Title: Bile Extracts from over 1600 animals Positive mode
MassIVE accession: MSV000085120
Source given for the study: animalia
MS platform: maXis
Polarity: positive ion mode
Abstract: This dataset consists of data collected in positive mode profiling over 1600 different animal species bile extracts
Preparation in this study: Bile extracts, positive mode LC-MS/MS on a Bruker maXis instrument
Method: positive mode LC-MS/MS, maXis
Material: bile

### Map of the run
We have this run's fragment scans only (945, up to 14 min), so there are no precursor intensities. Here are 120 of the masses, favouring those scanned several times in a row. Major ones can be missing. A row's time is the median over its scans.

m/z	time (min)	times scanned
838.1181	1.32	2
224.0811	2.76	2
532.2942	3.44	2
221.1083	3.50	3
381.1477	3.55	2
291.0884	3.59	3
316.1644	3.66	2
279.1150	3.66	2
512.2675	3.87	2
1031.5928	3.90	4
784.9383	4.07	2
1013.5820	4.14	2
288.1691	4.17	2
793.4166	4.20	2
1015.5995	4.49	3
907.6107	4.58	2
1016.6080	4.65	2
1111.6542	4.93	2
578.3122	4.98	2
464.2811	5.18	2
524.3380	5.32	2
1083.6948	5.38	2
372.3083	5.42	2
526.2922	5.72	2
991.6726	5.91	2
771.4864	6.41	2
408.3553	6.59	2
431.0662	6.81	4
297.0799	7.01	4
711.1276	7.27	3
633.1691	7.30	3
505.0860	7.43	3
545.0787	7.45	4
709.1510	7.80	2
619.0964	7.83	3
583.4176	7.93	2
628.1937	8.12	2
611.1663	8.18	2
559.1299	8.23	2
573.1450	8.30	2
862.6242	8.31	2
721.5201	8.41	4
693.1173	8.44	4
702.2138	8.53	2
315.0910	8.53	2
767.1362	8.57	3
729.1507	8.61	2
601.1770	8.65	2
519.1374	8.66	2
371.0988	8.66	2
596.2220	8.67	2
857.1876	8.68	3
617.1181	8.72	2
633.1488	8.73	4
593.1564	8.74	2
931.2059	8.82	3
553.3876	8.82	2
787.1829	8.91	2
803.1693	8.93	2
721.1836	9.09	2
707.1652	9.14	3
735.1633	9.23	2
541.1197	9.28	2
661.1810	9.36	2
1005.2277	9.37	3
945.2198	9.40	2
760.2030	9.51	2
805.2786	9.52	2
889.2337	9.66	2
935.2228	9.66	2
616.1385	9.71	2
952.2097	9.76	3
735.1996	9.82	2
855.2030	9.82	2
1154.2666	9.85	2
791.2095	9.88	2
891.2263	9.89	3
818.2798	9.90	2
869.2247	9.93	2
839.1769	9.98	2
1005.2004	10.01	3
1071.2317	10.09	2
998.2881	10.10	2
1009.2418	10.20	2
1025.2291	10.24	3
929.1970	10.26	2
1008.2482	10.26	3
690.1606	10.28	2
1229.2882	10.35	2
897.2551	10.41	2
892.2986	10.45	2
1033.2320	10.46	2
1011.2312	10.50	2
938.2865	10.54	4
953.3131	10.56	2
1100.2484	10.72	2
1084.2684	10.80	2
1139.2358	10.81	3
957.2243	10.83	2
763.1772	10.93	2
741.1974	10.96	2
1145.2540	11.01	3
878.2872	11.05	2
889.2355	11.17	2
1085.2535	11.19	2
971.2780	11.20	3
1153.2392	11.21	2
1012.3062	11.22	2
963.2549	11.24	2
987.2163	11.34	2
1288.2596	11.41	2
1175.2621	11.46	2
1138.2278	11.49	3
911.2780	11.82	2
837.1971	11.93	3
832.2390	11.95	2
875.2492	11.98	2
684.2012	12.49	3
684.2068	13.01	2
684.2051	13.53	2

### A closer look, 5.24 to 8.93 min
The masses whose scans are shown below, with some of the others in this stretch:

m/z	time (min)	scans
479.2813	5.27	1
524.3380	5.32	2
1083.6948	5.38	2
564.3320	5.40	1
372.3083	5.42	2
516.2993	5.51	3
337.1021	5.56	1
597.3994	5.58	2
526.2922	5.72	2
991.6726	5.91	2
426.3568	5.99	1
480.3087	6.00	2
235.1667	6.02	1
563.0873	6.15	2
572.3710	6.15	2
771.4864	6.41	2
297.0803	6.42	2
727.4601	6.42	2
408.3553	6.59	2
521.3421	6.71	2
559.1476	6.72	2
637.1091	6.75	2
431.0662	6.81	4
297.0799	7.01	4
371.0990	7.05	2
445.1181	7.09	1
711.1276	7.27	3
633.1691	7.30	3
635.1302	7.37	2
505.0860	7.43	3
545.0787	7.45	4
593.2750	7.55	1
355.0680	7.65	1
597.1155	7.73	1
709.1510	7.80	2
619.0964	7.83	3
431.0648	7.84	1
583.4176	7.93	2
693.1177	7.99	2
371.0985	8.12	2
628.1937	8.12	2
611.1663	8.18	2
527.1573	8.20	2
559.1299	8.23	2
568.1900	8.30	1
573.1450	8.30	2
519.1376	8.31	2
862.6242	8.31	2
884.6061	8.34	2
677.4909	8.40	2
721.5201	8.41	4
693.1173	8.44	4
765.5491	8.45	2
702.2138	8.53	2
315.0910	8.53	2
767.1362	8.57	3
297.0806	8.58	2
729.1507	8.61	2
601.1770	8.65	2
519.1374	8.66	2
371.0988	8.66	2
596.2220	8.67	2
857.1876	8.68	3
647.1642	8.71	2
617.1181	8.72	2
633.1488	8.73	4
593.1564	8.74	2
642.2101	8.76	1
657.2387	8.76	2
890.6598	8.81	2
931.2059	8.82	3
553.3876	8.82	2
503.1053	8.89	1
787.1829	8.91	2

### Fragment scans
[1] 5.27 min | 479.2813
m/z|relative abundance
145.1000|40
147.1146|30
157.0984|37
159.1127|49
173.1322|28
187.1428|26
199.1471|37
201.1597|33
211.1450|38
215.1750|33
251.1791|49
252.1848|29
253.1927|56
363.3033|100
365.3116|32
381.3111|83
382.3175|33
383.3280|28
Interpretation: Best ion formula, uncertain: C27H43O5S+. Much of the strong signal is not assigned to this ion.

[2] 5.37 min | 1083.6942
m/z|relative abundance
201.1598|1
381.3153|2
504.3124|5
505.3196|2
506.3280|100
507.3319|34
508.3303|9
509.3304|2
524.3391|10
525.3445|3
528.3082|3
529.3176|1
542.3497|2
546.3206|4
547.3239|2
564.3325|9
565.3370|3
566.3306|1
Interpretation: Composition C58H103N2O12S2+; not identified further. Class: Steroids and steroid derivatives.

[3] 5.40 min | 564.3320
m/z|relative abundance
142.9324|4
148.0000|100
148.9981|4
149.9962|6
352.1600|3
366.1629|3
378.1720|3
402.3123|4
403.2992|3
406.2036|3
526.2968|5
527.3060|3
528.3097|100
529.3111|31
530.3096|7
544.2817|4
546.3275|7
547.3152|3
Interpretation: Ion C29H51NNaO6S+, likely [M+Na]+ of C29H51NO6S; structure open. Class: Steroids and steroid derivatives.
Assigned peaks: m/z 148.0000 C5H3NNaO3+

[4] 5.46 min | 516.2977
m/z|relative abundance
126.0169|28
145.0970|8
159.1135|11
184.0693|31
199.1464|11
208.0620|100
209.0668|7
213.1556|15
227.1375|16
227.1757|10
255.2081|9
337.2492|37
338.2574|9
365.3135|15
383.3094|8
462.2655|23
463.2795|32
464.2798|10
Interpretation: [M+H]+ of C26H45NO7S; probably Taurocholic acid, CC(CCC(=O)NCCS(=O)(=O)O)C1CCC2C3C(O)CC4CC(O)CCC4(C)C3CC(O)C12C or a near isomer. Class: Steroids and steroid derivatives.
Assigned peaks: m/z 126.0169 C5H4NO3+; m/z 199.1464 C15H19+; m/z 255.2081 C19H27+; m/z 337.2492 C24H33O+; m/z 462.2655 C26H40NO4S+

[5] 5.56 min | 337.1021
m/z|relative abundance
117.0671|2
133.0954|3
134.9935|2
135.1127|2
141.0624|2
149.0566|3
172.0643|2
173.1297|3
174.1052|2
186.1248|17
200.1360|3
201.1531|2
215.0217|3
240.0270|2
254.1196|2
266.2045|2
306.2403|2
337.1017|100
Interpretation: Composition C18H18NaO5+; not identified further. A better scan would help confirm this.

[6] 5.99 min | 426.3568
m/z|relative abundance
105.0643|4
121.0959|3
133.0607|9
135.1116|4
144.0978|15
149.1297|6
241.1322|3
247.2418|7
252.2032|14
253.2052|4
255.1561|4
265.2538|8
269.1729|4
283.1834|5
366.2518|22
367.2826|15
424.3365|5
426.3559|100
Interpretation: Composition C25H48NO4+; not identified further.

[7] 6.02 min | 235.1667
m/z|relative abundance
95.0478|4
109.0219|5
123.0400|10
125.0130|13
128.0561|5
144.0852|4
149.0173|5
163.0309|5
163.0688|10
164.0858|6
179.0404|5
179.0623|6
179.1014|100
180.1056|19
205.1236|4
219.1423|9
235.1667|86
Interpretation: Composition C15H23O2+; not identified further. A better scan would help confirm this. Much of the strong signal is not assigned to this ion.

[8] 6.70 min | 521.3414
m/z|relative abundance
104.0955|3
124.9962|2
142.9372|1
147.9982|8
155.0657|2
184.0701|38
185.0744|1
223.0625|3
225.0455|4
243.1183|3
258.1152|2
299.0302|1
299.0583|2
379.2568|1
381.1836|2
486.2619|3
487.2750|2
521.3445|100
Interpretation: Best ion formula, uncertain: C26H51NO7P+. The selected precursor is its M+1 isotope peak.

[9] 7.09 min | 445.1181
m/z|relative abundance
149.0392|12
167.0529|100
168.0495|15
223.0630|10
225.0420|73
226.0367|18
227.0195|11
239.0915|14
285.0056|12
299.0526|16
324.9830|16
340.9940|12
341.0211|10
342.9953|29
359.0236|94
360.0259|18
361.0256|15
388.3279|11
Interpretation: Reads as siloxane background ion.

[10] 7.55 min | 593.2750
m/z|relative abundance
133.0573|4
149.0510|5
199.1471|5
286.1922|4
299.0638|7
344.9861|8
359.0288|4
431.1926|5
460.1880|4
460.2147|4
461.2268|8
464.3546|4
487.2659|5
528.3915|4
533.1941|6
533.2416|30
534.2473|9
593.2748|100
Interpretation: Best ion formula, uncertain: C35H37N4O5+. This ion alone may not settle the call.
Assigned peaks: m/z 199.1471 C15H19+; m/z 286.1922 C17H24N3O+; m/z 299.0638 C15H11N2O5+; m/z 431.1926 C26H27N2O4+; m/z 533.2416 C34H33N2O4+; m/z 593.2748 precursor

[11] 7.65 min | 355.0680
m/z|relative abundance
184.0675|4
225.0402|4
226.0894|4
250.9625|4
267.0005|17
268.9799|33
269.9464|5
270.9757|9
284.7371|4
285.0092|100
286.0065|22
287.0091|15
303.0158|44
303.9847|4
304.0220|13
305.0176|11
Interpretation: Reads as siloxane background ion.

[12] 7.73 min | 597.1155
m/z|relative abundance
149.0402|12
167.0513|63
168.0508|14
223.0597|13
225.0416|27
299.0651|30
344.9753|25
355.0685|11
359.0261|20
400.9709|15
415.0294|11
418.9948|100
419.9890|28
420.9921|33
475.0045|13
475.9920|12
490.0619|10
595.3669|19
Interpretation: Reads as siloxane background ion. A better scan would help confirm this.

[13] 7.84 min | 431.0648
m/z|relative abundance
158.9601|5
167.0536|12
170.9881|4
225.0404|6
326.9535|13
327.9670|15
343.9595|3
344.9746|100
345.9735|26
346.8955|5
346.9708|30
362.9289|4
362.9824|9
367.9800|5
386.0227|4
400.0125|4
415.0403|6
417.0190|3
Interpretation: Reads as inorganic or metal-containing ion.

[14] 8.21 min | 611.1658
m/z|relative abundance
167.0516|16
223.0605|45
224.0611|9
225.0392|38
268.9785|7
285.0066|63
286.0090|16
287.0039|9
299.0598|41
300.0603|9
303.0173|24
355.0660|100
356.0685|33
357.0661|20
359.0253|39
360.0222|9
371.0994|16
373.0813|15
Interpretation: Reads as siloxane background ion.

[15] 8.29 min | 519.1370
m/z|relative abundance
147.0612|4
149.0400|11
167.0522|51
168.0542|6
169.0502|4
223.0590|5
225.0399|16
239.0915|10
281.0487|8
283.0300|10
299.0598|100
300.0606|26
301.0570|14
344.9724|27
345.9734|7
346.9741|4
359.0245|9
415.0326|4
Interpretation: Reads as siloxane background ion.

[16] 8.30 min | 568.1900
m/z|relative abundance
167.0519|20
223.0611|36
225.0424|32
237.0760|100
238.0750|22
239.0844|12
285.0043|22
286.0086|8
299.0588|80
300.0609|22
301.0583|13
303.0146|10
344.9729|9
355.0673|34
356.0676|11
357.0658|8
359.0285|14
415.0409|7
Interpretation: Reads as siloxane background ion.

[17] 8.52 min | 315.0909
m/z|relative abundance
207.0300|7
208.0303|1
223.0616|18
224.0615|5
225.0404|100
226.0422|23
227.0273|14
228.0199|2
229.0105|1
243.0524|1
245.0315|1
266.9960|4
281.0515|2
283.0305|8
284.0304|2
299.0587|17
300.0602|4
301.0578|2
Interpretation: Reads as siloxane background ion.

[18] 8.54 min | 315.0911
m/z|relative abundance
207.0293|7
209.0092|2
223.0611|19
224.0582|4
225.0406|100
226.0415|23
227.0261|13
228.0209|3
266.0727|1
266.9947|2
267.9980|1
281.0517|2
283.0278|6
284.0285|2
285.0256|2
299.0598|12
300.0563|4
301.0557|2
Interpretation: Reads as siloxane background ion.

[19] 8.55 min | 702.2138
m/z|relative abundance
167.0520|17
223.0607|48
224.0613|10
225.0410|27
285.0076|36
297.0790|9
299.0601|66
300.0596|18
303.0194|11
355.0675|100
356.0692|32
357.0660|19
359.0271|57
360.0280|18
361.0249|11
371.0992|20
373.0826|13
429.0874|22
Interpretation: Reads as siloxane background ion.

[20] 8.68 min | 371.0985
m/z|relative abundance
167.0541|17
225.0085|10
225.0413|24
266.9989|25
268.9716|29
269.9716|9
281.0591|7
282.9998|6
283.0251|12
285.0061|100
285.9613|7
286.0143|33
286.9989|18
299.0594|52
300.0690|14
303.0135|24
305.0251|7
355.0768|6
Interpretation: Reads as siloxane background ion. A better scan would help confirm this.

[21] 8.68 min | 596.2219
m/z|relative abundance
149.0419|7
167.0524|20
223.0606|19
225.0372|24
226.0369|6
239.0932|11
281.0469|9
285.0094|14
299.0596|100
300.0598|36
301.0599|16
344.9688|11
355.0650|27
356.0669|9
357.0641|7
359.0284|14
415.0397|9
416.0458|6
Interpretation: Reads as siloxane background ion.

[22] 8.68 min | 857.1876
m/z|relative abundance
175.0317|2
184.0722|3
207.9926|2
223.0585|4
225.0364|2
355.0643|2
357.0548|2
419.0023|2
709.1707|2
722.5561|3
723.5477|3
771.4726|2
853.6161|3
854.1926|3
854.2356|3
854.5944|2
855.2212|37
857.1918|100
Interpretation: Reads as siloxane background ion. A better scan would help confirm this.

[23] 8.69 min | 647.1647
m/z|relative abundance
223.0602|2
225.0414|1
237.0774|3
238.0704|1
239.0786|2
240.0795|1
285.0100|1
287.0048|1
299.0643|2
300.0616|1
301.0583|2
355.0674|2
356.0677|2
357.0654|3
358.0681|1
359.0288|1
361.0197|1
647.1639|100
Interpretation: Reads as siloxane background ion. A better scan would help confirm this.

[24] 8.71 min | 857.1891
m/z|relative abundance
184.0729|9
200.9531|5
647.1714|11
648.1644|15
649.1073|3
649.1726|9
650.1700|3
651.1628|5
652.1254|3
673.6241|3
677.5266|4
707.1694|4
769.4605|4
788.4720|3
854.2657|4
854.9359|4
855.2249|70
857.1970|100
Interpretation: Reads as siloxane background ion. A better scan would help confirm this.

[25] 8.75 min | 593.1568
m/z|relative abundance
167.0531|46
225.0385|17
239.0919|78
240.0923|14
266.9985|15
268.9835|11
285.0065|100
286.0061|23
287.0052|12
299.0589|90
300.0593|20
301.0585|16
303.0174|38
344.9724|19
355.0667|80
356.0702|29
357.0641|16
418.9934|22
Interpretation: Reads as siloxane background ion.

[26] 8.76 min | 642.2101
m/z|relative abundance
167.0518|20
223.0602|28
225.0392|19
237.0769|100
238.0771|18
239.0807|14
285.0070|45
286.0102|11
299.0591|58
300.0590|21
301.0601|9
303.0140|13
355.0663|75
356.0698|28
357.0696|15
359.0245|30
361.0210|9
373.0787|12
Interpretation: Reads as siloxane background ion.

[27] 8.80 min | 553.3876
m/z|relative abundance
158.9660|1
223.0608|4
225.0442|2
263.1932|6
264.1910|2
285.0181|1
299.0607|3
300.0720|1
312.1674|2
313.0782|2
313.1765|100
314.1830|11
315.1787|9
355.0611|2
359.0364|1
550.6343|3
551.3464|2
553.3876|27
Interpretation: Composition C30H58NaO5S+; not identified further. This ion alone may not settle the call. Much of the strong signal is not assigned to this ion.

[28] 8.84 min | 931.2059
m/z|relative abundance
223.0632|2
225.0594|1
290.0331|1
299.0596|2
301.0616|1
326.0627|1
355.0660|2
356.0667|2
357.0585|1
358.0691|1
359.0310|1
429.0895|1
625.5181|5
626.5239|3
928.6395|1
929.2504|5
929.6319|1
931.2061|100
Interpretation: Reads as siloxane background ion. A better scan would help confirm this.

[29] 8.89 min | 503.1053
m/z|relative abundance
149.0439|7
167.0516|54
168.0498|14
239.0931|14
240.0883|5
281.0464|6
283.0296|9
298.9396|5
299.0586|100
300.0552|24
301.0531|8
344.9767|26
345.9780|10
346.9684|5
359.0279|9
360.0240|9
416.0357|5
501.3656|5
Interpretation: Reads as siloxane background ion.

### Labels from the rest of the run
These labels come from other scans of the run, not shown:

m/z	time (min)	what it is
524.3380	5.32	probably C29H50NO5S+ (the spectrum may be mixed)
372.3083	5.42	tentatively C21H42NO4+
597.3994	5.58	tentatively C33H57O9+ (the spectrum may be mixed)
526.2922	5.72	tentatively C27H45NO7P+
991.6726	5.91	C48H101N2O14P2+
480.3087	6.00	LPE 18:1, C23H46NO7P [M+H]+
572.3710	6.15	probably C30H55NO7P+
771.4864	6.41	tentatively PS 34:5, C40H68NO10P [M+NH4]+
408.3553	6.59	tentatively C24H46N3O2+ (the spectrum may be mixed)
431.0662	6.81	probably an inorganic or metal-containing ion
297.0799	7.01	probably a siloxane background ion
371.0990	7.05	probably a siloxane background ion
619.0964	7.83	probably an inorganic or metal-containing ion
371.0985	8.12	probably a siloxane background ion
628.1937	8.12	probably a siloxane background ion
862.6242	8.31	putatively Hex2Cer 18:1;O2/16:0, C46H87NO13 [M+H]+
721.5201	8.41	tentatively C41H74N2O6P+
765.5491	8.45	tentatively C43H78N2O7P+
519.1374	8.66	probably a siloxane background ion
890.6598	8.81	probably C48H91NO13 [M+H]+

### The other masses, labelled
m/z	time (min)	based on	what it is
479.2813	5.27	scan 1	tentatively C27H43O5S+ (the spectrum may be mixed)
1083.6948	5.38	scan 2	C58H103N2O12S2+
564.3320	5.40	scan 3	probably C29H51NO6S [M+Na]+
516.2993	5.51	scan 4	likely Taurocholic acid or an isomer, C26H45NO7S [M+H]+
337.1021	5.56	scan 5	probably C18H18NaO5+
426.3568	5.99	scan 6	probably C25H48NO4+
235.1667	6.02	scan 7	probably C15H23O2+ (the spectrum may be mixed)
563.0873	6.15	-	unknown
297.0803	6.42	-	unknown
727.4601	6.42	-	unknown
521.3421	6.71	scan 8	perhaps an isotope peak of C26H51NO7P+
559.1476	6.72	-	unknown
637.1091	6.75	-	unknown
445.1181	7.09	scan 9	probably a siloxane background ion
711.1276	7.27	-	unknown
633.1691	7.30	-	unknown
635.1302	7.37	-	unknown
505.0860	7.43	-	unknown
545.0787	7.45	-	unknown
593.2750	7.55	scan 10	tentatively C35H37N4O5+
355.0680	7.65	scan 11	probably a siloxane background ion
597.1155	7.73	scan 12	probably a siloxane background ion
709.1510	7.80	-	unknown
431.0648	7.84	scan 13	probably an inorganic or metal-containing ion
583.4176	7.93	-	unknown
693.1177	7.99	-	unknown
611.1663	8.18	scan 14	probably a siloxane background ion
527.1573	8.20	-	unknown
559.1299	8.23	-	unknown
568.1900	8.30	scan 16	probably a siloxane background ion
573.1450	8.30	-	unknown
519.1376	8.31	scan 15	probably a siloxane background ion
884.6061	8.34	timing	probably [M+Na]+ of the molecule that gives 862.6242 (putatively Hex2Cer 18:1;O2/16:0)
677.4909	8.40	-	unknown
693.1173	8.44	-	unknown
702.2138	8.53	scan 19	probably a siloxane background ion
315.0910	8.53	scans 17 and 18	probably a siloxane background ion
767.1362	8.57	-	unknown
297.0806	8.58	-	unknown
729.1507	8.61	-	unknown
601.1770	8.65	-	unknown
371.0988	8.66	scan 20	probably a siloxane background ion
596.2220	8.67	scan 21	probably a siloxane background ion
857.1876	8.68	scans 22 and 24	probably a siloxane background ion
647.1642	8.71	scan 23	probably a siloxane background ion
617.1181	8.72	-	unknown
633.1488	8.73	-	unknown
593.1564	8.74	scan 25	probably a siloxane background ion
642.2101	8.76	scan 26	probably a siloxane background ion
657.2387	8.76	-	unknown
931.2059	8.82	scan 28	probably a siloxane background ion
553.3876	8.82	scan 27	probably C30H58NaO5S+ (the spectrum may be mixed)
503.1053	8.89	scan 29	probably a siloxane background ion
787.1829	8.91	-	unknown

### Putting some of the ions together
- At 8.31 min, 2 masses probably come from one molecule, putatively Hex2Cer 18:1;O2/16:0 (C46H87NO13): 862.6242 [M+H]+ and 884.6061 [M+Na]+.